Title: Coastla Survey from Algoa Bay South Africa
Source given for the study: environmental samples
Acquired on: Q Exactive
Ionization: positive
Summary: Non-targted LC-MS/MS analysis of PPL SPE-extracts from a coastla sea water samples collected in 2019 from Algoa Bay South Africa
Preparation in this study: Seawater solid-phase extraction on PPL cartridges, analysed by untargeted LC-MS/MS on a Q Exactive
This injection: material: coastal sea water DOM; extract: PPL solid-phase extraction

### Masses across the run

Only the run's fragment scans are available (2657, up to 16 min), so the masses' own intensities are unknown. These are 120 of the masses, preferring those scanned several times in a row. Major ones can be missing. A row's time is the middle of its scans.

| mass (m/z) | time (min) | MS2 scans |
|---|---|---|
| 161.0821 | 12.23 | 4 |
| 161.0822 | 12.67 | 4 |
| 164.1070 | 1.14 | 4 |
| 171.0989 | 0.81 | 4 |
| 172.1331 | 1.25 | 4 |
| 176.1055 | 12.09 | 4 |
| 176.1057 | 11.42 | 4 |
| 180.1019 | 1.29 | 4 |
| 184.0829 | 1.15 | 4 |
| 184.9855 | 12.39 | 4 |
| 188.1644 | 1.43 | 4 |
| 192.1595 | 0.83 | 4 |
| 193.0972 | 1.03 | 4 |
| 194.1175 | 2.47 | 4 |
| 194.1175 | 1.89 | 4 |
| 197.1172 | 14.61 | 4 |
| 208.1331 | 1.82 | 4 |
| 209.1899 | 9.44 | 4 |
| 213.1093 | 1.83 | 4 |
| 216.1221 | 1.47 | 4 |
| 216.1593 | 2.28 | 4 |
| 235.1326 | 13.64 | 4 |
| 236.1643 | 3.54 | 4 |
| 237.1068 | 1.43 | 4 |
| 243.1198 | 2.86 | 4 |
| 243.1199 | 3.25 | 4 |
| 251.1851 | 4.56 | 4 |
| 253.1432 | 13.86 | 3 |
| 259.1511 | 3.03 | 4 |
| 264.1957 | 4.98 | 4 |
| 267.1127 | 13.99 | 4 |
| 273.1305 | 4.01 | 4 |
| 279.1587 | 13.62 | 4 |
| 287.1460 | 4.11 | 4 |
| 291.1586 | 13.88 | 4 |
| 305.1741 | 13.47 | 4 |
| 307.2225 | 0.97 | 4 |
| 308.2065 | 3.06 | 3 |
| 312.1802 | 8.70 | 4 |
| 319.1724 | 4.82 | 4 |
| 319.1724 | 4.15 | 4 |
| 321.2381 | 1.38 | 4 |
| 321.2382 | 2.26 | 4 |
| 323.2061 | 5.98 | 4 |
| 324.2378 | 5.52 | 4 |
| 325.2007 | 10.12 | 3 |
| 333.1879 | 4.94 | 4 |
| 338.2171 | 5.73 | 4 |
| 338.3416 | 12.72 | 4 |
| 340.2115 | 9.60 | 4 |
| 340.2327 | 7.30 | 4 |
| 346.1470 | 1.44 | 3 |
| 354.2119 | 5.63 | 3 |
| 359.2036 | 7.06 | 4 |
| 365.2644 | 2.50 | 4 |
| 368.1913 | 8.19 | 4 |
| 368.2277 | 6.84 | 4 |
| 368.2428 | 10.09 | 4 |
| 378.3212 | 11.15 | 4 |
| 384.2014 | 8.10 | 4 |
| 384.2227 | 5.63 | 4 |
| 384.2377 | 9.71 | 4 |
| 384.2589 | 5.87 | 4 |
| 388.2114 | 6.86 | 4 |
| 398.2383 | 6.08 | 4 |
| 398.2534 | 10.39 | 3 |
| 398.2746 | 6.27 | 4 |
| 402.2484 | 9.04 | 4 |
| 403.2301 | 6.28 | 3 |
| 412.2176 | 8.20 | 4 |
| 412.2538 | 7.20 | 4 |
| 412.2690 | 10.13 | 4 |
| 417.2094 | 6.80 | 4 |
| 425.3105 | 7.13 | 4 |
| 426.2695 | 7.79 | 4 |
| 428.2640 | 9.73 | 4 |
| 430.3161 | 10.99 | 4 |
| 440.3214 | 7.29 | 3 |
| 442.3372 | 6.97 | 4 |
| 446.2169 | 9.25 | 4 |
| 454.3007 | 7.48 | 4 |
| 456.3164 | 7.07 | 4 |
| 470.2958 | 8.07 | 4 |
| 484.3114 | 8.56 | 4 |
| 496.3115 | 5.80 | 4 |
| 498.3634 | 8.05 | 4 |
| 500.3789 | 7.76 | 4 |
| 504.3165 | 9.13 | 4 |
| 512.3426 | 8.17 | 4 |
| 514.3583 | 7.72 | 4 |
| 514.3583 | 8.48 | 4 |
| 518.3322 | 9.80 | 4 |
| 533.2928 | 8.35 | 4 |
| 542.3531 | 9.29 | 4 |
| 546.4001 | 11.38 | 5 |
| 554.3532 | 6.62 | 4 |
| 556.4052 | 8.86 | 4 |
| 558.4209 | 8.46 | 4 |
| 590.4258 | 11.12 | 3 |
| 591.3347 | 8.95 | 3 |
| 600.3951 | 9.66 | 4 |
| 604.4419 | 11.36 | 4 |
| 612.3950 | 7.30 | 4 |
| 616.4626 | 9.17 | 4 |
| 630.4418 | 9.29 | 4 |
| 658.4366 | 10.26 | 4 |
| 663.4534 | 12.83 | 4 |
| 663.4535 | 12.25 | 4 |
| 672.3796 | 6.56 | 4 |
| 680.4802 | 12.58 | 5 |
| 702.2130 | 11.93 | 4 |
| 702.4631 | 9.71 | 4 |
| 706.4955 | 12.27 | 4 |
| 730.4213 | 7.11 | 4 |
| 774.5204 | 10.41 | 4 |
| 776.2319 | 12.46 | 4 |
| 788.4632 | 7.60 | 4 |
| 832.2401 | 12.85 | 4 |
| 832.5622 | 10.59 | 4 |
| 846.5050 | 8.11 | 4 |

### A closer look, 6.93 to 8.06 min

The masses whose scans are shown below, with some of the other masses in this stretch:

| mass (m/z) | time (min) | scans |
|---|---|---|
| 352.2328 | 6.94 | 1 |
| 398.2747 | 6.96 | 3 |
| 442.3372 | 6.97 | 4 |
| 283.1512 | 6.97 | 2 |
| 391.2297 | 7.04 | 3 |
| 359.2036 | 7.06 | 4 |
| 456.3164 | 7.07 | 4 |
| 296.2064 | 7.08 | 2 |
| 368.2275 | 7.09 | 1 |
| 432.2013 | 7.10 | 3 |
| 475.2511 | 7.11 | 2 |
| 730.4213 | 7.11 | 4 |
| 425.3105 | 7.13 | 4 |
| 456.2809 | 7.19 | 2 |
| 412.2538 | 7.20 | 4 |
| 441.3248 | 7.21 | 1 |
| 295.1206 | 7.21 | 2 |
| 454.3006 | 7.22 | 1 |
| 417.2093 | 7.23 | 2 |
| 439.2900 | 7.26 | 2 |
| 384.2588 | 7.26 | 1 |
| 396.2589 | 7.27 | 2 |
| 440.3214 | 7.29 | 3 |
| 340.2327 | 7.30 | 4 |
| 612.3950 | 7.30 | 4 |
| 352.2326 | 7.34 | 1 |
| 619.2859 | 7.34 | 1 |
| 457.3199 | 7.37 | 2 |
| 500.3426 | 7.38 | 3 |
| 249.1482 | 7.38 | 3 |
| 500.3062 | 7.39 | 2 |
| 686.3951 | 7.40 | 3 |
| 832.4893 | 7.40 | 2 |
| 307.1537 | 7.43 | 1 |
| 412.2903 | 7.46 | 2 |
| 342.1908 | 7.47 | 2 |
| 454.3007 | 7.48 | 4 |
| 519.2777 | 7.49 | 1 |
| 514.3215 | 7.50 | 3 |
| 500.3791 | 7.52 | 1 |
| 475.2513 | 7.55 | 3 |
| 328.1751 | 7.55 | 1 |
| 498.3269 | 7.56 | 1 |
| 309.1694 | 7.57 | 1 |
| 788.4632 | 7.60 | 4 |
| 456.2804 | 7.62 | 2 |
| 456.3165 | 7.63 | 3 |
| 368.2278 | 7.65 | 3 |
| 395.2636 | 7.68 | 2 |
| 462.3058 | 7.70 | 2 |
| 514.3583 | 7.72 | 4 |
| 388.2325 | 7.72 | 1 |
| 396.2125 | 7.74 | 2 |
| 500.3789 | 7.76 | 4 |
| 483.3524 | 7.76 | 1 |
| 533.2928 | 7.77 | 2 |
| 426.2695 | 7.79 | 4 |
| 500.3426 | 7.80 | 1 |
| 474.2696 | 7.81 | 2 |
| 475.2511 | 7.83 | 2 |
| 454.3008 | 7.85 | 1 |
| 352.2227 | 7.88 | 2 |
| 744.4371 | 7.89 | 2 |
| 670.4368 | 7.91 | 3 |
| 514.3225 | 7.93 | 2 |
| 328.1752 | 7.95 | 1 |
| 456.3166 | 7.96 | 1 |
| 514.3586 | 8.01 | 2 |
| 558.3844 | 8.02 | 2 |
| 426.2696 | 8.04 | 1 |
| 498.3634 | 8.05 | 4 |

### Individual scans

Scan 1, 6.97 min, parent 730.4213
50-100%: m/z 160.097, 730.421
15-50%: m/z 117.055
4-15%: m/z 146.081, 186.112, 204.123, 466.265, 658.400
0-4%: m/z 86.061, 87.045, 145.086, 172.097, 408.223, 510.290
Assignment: Formula candidates: C33H64NO16+ 0.73. Assuming C33H64NO16+: peaks explained: 658.400 C30H60NO14+, 466.265 C21H40NO10+, 204.123 C9H18NO4+, 186.112 C9H16NO3+, 160.097 C7H14NO3+, 117.055 C5H9O3+. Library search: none.

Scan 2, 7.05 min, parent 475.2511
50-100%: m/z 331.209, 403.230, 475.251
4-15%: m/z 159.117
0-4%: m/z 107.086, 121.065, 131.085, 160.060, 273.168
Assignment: Likely formula C21H40O10 ([M+Na]+, ion C21H40NaO10+). Class: Carboxylic acids and derivatives.
Peak assignments:
  159.117 C12H15+
  331.209 C15H32NaO6+
  403.230 C18H36NaO8+
  475.251 C21H40NaO10+ precursor

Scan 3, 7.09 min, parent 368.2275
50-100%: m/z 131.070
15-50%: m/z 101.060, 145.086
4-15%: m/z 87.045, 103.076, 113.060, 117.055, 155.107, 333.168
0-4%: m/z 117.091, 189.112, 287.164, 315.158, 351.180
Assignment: Ion formula probably C16H34NO8+.
Peak assignments:
  87.045 C4H7O2+
  101.060 C5H9O2+
  103.076 C5H11O2+
  113.060 C6H9O2+
  117.055 C5H9O3+
  131.070 C6H11O3+
  145.086 C7H13O3+
  155.107 C9H15O2+

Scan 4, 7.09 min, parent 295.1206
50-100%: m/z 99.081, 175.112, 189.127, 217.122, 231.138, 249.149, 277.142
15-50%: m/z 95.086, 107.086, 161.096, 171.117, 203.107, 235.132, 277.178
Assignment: Fragments with one fitting formula: 171.117 C13H15+, 107.086 C8H11+, 99.081 C6H11O+, 95.086 C7H11+. No formula scored well. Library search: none.

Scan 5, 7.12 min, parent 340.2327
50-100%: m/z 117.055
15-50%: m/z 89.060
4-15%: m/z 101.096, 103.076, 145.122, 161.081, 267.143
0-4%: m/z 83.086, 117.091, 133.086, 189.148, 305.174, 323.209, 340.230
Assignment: Likely CCCCOCCOCCOCCOCCOCC(=O)OC (C15H30O7, [M+NH4]+). Class: Carboxylic acids and derivatives.
Ranked candidates for C15H30O7 [M+NH4]+:
  CCCCOCCOCCOCCOCCOCC(=O)OC 0.73
  not listed 0.27
Peak assignments:
  89.060 C4H9O2+
  101.096 C6H13O+ from *CCOCCCC
  103.076 C5H11O2+
  117.055 C5H9O3+ from *CCOCC(=O)OC
  145.122 C8H17O2+ from *CCOCCOCCCC
  161.081 C7H13O4+ from *CCOCCOCC(=O)OC
  267.143 C11H23O7+ from *OCCOCCOCCOCCOCC(=O)OC
  340.230 C15H34NO7+ precursor

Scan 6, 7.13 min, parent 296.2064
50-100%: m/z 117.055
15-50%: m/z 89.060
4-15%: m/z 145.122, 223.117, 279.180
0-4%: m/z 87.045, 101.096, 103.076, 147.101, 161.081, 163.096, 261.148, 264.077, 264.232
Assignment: [M+NH4]+ of C13H26O6; best candidate, uncertain: methyl 2-[2-[2-(2-butoxyethoxy)ethoxy]ethoxy]acetate, CCCCOCCOCCOCCOCC(=O)OC.
Ranked candidates for C13H26O6 [M+NH4]+:
  methyl 2-[2-[2-(2-butoxyethoxy)ethoxy]ethoxy]acetate, CCCCOCCOCCOCCOCC(=O)OC 0.66
  not listed 0.34
Peak assignments:
  89.060 C4H9O2+
  117.055 C5H9O3+
  145.122 C8H17O2+
  223.117 C9H19O6+
  279.180 C13H27O6+

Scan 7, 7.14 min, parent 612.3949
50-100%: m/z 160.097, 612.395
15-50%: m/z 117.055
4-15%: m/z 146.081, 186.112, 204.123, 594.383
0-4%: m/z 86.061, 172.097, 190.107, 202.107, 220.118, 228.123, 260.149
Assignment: Formula candidates: C29H58NO12+ 0.67. The first would be C29H57NO12 as [M+H]+. Assuming C29H58NO12+: peaks explained: 220.118 C9H18NO5+, 204.123 C9H18NO4+, 186.112 C9H16NO3+, 172.097 C8H14NO3+, 160.097 C7H14NO3+, 146.081 C6H12NO3+, 117.055 C5H9O3+, 86.061 C4H8NO+. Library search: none.

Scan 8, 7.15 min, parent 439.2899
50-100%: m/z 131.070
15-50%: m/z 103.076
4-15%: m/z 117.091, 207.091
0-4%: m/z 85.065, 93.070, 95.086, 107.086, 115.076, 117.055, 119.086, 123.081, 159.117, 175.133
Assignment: Likely formula C21H42O9 ([M+H]+, ion C21H43O9+). Class: Organooxygen compounds.
Ranked candidates for C21H42O9 [M+H]+:
  CC(O)COC(C)COC(C)COC(C)COC(C)COC(C)COC(C)C(=O)O (in silico) 0.15
  CC(O)COC(C)COC(C)COC(C)COC(C)COC(C)COCCC(=O)O 0.09
  not listed 0.76
Peak assignments:
  103.076 C5H11O2+
  117.091 C6H13O2+
  131.070 C6H11O3+

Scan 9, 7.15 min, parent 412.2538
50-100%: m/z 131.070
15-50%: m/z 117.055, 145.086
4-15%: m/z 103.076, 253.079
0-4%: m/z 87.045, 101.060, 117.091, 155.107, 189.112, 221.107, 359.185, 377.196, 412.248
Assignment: Likely formula C18H34O9 ([M+NH4]+, ion C18H38NO9+).
Peak assignments:
  103.076 C5H11O2+
  117.055 C5H9O3+
  131.070 C6H11O3+
  145.086 C7H13O3+

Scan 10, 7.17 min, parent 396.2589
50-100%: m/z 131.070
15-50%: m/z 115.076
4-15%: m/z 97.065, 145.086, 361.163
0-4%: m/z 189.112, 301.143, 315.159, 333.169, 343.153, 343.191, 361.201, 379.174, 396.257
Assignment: Ion formula probably C18H38NO8+.
Peak assignments:
  97.065 C6H9O+
  115.076 C6H11O2+
  131.070 C6H11O3+
  145.086 C7H13O3+
  396.257 C18H38NO8+ precursor

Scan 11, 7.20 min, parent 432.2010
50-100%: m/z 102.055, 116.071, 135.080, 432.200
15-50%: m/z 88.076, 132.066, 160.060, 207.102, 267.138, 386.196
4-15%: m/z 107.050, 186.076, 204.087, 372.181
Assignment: Composition C23H30NO7+; not identified further.
Peak assignments:
  88.076 C4H10NO+
  102.055 C4H8NO2+
  107.050 C7H7O+
  116.071 C5H10NO2+
  132.066 C5H10NO3+
  135.080 C9H11O+
  160.060 C6H10NO4+
  186.076 C8H12NO4+
  204.087 C8H14NO5+
  207.102 C12H15O3+
  267.138 C18H19O2+
  372.181 C21H26NO5+
  386.196 C22H28NO5+
  432.200 C23H30NO7+ precursor

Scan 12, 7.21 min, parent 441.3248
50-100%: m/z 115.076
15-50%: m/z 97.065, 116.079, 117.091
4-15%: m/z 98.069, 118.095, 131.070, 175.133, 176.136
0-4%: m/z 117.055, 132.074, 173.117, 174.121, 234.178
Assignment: Likely formula C21H42O8 ([M+NH4]+, ion C21H46NO8+). Class: Organooxygen compounds. What was isolated is the M+1 isotope of that ion.

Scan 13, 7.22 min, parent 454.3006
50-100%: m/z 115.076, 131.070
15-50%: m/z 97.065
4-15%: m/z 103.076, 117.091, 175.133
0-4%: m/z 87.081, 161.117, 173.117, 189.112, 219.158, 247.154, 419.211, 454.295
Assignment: Ion formula probably C21H44NO9+.
Peak assignments:
  97.065 C6H9O+
  103.076 C5H11O2+
  115.076 C6H11O2+
  117.091 C6H13O2+
  131.070 C6H11O3+
  175.133 C9H19O3+

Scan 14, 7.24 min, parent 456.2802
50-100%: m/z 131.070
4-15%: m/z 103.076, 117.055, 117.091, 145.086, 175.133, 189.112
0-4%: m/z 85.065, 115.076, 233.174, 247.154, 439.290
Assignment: Likely formula C20H38O10 ([M+NH4]+, ion C20H42NO10+).
Peak assignments:
  103.076 C5H11O2+
  117.055 C5H9O3+
  117.091 C6H13O2+
  131.070 C6H11O3+
  145.086 C7H13O3+
  175.133 C9H19O3+
  189.112 C9H17O4+

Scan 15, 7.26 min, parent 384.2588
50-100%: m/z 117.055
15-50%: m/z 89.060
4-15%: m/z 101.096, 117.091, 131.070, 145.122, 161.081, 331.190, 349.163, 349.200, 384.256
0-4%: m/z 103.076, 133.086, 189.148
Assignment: [M+NH4]+ of C17H34O8; best candidate, uncertain: CCCCOCCOCCOCCOCCOCCOCC(=O)OC. Class: Carboxylic acids and derivatives.
Ranked candidates for C17H34O8 [M+NH4]+:
  CCCCOCCOCCOCCOCCOCCOCC(=O)OC 0.53
  not listed 0.47
Peak assignments:
  89.060 C4H9O2+
  101.096 C6H13O+
  117.055 C5H9O3+
  117.091 C6H13O2+
  131.070 C6H11O3+
  145.122 C8H17O2+
  161.081 C7H13O4+
  384.256 C17H38NO8+ precursor

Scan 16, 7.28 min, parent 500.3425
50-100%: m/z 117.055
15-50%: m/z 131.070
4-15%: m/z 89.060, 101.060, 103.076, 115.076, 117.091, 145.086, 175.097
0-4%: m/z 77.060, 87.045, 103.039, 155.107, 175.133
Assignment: Likely formula C23H46O10 ([M+NH4]+, ion C23H50NO10+).
Ranked candidates for C23H46O10 [M+NH4]+:
  CC(O)COC(C)COC(C)COC(C)COC(C)COC(C)COC(C)COCC(=O)O (in silico) 0.12
  CC(CO)OCC(C)OCC(C)OCC(C)OCC(C)OCC(C)OCC(C)OCC(=O)O (in silico) 0.04
  CC(O)COC(C)COC(C)COC(C)COC(C)COC(C)COC(C)COC(=O)CO (in silico) 0.03
  not listed 0.81
Peak assignments:
  89.060 C4H9O2+
  101.060 C5H9O2+
  103.076 C5H11O2+
  115.076 C6H11O2+
  117.055 C5H9O3+
  117.091 C6H13O2+
  131.070 C6H11O3+
  145.086 C7H13O3+
  175.097 C8H15O4+

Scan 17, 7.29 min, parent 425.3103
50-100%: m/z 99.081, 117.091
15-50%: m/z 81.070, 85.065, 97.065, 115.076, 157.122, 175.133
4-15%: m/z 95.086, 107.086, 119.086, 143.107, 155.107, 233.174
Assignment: [M+H]+ of C21H44O8; probably PPG (7), CC(O)COC(C)COC(C)COC(C)COC(C)COC(C)COC(C)CO or a near isomer. Class: Organooxygen compounds.
Ranked candidates for C21H44O8 [M+H]+:
  PPG (7), CC(O)COC(C)COC(C)COC(C)COC(C)COC(C)COC(C)CO 0.29
  CC(O)COCC(C)OCC(C)OCC(C)OCC(C)OCC(C)OCC(C)O 0.05
  OCCCOCCCOCCCOCCCOCCCOCCCOCCCO 0.04
  not listed 0.62
Peak assignments:
  81.070 C6H9+
  85.065 C5H9O+
  95.086 C7H11+
  97.065 C6H9O+
  99.081 C6H11O+
  107.086 C8H11+
  115.076 C6H11O2+
  117.091 C6H13O2+
  119.086 C9H11+
  143.107 C8H15O2+
  155.107 C9H15O2+
  157.122 C9H17O2+
  175.133 C9H19O3+
  233.174 C12H25O4+

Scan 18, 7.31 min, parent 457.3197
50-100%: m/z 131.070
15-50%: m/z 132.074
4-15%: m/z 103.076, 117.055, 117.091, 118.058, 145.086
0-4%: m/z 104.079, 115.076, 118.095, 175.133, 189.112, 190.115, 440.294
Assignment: Likely formula C21H42O9 ([M+NH4]+, ion C21H46NO9+). What was isolated is the M+1 isotope of that ion.

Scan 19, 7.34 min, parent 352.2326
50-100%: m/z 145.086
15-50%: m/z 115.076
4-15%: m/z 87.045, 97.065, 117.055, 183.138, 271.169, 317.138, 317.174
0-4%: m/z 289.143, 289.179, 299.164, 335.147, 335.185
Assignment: Likely formula C16H30O7 ([M+NH4]+, ion C16H34NO7+).
Peak assignments:
  87.045 C4H7O2+
  97.065 C6H9O+
  115.076 C6H11O2+
  117.055 C5H9O3+
  145.086 C7H13O3+
  183.138 C11H19O2+

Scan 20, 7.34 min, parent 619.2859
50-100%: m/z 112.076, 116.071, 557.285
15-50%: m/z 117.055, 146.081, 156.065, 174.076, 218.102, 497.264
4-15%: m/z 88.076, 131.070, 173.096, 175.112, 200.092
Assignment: Formula candidates: C31H43N2O11+ 0.65. The first would be C31H42N2O11 as [M+H]+. Assuming C31H43N2O11+: assigned ions: 557.285 C30H41N2O8+, 497.264 C28H37N2O6+, 218.102 C9H16NO5+, 200.092 C9H14NO4+, 175.112 C12H15O+, 174.076 C7H12NO4+, 173.096 C12H13O+, 156.065 C7H10NO3+, 146.081 C6H12NO3+, 131.070 C6H11O3+, 117.055 C5H9O3+, 116.071 C5H10NO2+, 112.076 C6H10NO+, 88.076 C4H10NO+. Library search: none.

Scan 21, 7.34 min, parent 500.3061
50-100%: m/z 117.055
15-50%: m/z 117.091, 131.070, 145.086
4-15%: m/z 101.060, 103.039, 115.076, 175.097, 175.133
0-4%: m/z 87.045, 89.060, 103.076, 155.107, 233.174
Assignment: Ion formula probably C22H46NO11+.
Peak assignments:
  101.060 C5H9O2+
  103.039 C4H7O3+
  115.076 C6H11O2+
  117.055 C5H9O3+
  117.091 C6H13O2+
  131.070 C6H11O3+
  145.086 C7H13O3+
  175.097 C8H15O4+
  175.133 C9H19O3+

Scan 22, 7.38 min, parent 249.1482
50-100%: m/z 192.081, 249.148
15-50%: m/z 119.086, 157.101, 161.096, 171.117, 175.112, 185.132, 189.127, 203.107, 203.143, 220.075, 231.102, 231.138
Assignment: Likely formula C15H20O3 ([M+H]+, ion C15H21O3+).
Peak assignments:
  119.086 C9H11+
  157.101 C12H13+
  161.096 C11H13O+
  171.117 C13H15+
  175.112 C12H15O+
  185.132 C14H17+
  189.127 C13H17O+
  203.107 C13H15O2+
  203.143 C14H19O+
  231.138 C15H19O2+
  249.148 C15H21O3+ precursor

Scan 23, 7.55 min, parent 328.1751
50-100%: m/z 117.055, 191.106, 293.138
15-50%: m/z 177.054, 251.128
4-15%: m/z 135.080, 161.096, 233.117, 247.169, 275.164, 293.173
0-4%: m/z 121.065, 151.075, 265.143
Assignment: Likely formula C16H22O6 ([M+NH4]+, ion C16H26NO6+).
Peak assignments:
  117.055 C5H9O3+
  135.080 C9H11O+
  161.096 C11H13O+
  177.054 C10H9O3+
  191.106 C12H15O2+
  233.117 C14H17O3+
  251.128 C14H19O4+
  293.138 C16H21O5+

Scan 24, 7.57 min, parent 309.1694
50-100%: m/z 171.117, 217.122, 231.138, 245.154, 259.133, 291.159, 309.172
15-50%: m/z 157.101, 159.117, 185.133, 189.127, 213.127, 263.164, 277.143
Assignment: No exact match. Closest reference: Verrucarol, CC1=CC2OC3CC(O)C(C)(C2(CO)CC1)C31CO1 ([M+H]+ 267.1591), shifted by +42.0106 (+C2H2O). That gives C17H24O5 ([M+H]+). Treat the relationship as a lead only.
Peak assignments:
  157.101 C12H13+
  159.117 C12H15+
  171.117 C13H15+
  185.133 C14H17+
  189.127 C13H17O+
  213.127 C15H17O+
  217.122 C14H17O2+
  231.138 C15H19O2+
  245.154 C16H21O2+
  291.159 C17H23O4+
  309.172 C17H25O5+ precursor

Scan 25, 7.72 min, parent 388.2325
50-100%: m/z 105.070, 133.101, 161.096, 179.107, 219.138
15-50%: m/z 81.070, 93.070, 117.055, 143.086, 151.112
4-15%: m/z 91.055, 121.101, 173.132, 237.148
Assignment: Likely formula C19H30O7 ([M+NH4]+, ion C19H34NO7+).
Peak assignments:
  81.070 C6H9+
  91.055 C7H7+
  93.070 C7H9+
  105.070 C8H9+
  117.055 C5H9O3+
  121.101 C9H13+
  133.101 C10H13+
  143.086 C11H11+
  151.112 C10H15O+
  161.096 C11H13O+
  173.132 C13H17+
  179.107 C11H15O2+
  237.148 C14H21O3+

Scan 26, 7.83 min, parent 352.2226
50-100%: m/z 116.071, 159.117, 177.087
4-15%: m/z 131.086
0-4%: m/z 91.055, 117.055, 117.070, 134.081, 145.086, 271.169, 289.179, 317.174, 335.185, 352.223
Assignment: Ion formula probably C18H30N3O4+.
Peak assignments:
  116.071 C5H10NO2+
  131.086 C10H11+
  159.117 C12H15+
  177.087 C6H13N2O4+
  352.223 C18H30N3O4+ precursor

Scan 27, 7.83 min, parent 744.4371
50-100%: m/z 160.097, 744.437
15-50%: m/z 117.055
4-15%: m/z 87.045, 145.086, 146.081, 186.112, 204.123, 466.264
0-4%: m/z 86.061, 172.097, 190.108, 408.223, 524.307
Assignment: Precursor ion composition C34H66NO16+; no structure assigned.
Peak assignments:
  87.045 C4H7O2+
  117.055 C5H9O3+
  145.086 C7H13O3+
  146.081 C6H12NO3+
  160.097 C7H14NO3+
  186.112 C9H16NO3+
  204.123 C9H18NO4+
  466.264 C21H40NO10+
  744.437 C34H66NO16+ precursor

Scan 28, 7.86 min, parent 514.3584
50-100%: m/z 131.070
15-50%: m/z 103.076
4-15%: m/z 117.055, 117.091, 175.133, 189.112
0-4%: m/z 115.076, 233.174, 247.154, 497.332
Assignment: Likely formula C24H48O10 ([M+NH4]+, ion C24H52NO10+). Class: Organooxygen compounds.
Ranked candidates for C24H48O10 [M+NH4]+:
  CC(O)COC(C)COC(C)COC(C)COC(C)COC(C)COC(C)COC(C)C(=O)O (in silico) 0.13
  CC(O)COC(C)COC(C)COC(C)COC(C)COC(C)COC(C)COCCC(=O)O 0.10
  CC(O)COC(C)COC(C)COC(C)C(=O)OC(C)COC(C)COC(C)COC(C)CO 0.04
  not listed 0.73
Peak assignments:
  103.076 C5H11O2+
  117.055 C5H9O3+
  117.091 C6H13O2+
  131.070 C6H11O3+
  175.133 C9H19O3+
  189.112 C9H17O4+

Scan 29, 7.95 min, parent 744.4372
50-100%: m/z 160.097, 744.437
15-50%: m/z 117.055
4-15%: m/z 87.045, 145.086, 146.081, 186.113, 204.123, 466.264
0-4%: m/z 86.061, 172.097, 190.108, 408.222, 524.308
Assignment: Precursor ion composition C34H66NO16+; no structure assigned.
Peak assignments:
  87.045 C4H7O2+
  117.055 C5H9O3+
  145.086 C7H13O3+
  146.081 C6H12NO3+
  160.097 C7H14NO3+
  186.113 C9H16NO3+
  204.123 C9H18NO4+
  466.264 C21H40NO10+
  744.437 C34H66NO16+ precursor

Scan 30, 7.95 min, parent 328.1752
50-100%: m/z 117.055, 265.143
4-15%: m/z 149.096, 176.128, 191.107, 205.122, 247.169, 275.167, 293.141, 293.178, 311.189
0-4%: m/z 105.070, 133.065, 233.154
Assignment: Likely formula C16H22O6 ([M+NH4]+, ion C16H26NO6+).
Peak assignments:
  117.055 C5H9O3+
  149.096 C10H13O+
  176.128 C8H18NO3+
  191.107 C12H15O2+
  205.122 C13H17O2+
  265.143 C15H21O4+

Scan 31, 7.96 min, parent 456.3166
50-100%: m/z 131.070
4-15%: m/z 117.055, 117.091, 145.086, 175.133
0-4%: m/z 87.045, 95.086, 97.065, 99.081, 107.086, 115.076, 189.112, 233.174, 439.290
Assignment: Likely formula C21H42O9 ([M+NH4]+, ion C21H46NO9+).
Peak assignments:
  117.055 C5H9O3+
  117.091 C6H13O2+
  131.070 C6H11O3+
  145.086 C7H13O3+
  175.133 C9H19O3+

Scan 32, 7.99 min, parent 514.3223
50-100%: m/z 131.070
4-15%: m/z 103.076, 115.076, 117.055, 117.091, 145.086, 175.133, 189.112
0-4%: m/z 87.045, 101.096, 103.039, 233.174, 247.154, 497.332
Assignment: Likely formula C23H44O11 ([M+NH4]+, ion C23H48NO11+).
Ranked candidates for C23H44O11 [M+NH4]+:
  C=COCCOCCOCCOCCOCCOCCOCCOCCOCCC(=O)OCC 0.17
  C=CCOCCOCCOCCOCCOCCOCCOCCOCCOCCC(=O)OC 0.04
  not listed 0.79
Peak assignments:
  103.076 C5H11O2+
  115.076 C6H11O2+
  117.055 C5H9O3+
  117.091 C6H13O2+
  131.070 C6H11O3+
  145.086 C7H13O3+
  175.133 C9H19O3+
  189.112 C9H17O4+

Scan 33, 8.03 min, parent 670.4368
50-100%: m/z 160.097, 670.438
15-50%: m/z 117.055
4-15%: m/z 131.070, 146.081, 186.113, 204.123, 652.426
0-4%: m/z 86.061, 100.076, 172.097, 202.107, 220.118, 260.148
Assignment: Level 4: C32H64NO13+.
Peak assignments:
  86.061 C4H8NO+
  117.055 C5H9O3+
  131.070 C6H11O3+
  146.081 C6H12NO3+
  160.097 C7H14NO3+
  186.113 C9H16NO3+
  204.123 C9H18NO4+
  652.426 C32H62NO12+
  670.438 C32H64NO13+ precursor

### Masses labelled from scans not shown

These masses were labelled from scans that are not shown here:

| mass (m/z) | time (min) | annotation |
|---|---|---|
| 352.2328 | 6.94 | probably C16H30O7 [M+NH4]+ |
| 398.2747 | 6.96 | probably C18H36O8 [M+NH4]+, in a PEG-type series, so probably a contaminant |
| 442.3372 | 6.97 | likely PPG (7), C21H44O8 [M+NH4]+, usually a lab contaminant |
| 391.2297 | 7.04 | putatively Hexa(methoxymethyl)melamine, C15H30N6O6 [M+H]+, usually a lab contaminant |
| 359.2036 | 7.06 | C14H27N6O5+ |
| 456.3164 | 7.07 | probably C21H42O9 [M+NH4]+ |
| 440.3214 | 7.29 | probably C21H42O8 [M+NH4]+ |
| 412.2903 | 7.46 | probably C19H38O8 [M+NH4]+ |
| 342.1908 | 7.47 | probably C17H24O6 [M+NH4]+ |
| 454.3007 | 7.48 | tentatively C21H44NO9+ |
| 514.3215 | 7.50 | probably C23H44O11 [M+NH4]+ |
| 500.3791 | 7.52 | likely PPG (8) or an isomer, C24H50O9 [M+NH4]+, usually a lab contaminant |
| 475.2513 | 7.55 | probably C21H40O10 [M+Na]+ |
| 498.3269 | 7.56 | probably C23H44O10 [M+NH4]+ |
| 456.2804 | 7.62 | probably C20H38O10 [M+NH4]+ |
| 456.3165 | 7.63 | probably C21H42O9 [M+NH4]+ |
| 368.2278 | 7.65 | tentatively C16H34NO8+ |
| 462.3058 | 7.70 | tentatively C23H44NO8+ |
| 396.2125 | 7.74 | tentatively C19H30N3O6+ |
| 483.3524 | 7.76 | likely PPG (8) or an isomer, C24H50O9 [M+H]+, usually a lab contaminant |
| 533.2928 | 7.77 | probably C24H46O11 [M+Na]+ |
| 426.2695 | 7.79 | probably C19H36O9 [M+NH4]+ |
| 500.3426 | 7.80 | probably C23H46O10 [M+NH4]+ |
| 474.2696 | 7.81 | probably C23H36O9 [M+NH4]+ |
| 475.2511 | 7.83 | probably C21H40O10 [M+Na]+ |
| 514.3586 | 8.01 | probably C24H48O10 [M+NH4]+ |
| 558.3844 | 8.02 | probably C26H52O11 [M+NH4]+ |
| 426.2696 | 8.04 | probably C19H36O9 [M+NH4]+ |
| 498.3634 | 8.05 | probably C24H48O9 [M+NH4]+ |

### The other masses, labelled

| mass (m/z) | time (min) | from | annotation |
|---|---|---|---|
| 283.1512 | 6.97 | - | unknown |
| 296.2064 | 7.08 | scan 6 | tentatively methyl 2-[2-[2-(2-butoxyethoxy)ethoxy]ethoxy]acetate, C13H26O6 [M+NH4]+, usually a lab contaminant |
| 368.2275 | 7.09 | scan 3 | tentatively C16H34NO8+ |
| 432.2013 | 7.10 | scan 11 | C23H30NO7+ |
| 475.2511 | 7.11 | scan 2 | probably C21H40O10 [M+Na]+ |
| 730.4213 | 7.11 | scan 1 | unknown |
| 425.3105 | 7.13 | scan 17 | likely PPG (7) or an isomer, C21H44O8 [M+H]+, usually a lab contaminant |
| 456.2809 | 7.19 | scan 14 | probably C20H38O10 [M+NH4]+ |
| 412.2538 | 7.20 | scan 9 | probably C18H34O9 [M+NH4]+ |
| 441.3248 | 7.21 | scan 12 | perhaps an isotope peak of C21H46NO8+ |
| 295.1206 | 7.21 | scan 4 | unknown |
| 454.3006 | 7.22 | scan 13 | tentatively C21H44NO9+ |
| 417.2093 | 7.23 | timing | probably [M+Na]+ of the molecule that gives 412.2538 (C18H34O9) |
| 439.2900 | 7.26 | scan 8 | probably C21H42O9 [M+H]+ |
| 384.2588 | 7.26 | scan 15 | tentatively CCCCOCCOCCOCCOCCOCCOCC(=O)OC, C17H34O8 [M+NH4]+, usually a lab contaminant |
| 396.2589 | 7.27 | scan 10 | tentatively C18H38NO8+ |
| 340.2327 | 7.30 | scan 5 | likely CCCCOCCOCCOCCOCCOCC(=O)OC, C15H30O7 [M+NH4]+, usually a lab contaminant |
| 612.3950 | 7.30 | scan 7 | unknown |
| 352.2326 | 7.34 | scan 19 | probably C16H30O7 [M+NH4]+ |
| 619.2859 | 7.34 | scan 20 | unknown |
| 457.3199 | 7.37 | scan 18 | perhaps an isotope peak of C21H46NO9+ |
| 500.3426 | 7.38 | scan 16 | probably C23H46O10 [M+NH4]+ |
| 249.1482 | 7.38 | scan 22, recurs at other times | probably C15H20O3 [M+H]+ (perhaps background, or a peak's tail) |
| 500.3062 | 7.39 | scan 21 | tentatively C22H46NO11+ |
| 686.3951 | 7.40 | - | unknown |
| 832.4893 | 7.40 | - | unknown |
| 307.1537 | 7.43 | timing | probably [M+H-H2O]+ of the molecule that gives 342.1908 (C17H24O6) |
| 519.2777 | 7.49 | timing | probably [M+Na]+ of the molecule that gives 514.3215 (C23H44O11) |
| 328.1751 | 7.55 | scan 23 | probably C16H22O6 [M+NH4]+ |
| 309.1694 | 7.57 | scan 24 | probably C17H24O5 [M+H]+ |
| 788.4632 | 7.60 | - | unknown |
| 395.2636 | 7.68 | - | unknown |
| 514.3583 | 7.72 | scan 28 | probably C24H48O10 [M+NH4]+ |
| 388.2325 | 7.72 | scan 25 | probably C19H30O7 [M+NH4]+ |
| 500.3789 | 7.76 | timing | probably [M+NH4]+ of the molecule that gives 483.3524 (likely PPG (8) or an isomer), usually a lab contaminant |
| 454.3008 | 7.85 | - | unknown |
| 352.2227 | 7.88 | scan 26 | tentatively C18H30N3O4+ |
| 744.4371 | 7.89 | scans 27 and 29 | C34H66NO16+ |
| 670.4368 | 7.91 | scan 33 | C32H64NO13+ |
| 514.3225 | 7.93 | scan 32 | probably C23H44O11 [M+NH4]+ |
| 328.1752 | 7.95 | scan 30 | probably C16H22O6 [M+NH4]+ |
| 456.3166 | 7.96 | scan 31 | probably C21H42O9 [M+NH4]+ |

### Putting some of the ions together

- At 7.20 min, 2 masses probably come from one molecule, C18H34O9: 412.2538 [M+NH4]+ and 417.2093 [M+Na]+.
- At 7.47 min, 2 masses probably come from one molecule, C17H24O6: 342.1908 [M+NH4]+ and 307.1537 [M+H-H2O]+.
- At 7.50 min, 2 masses probably come from one molecule, C23H44O11: 514.3215 [M+NH4]+ and 519.2777 [M+Na]+.
- At 7.76 min, 2 masses probably come from one molecule, likely PPG (8) or an isomer (C24H50O9), usually a lab contaminant: 483.3524 [M+H]+ and 500.3789 [M+NH4]+.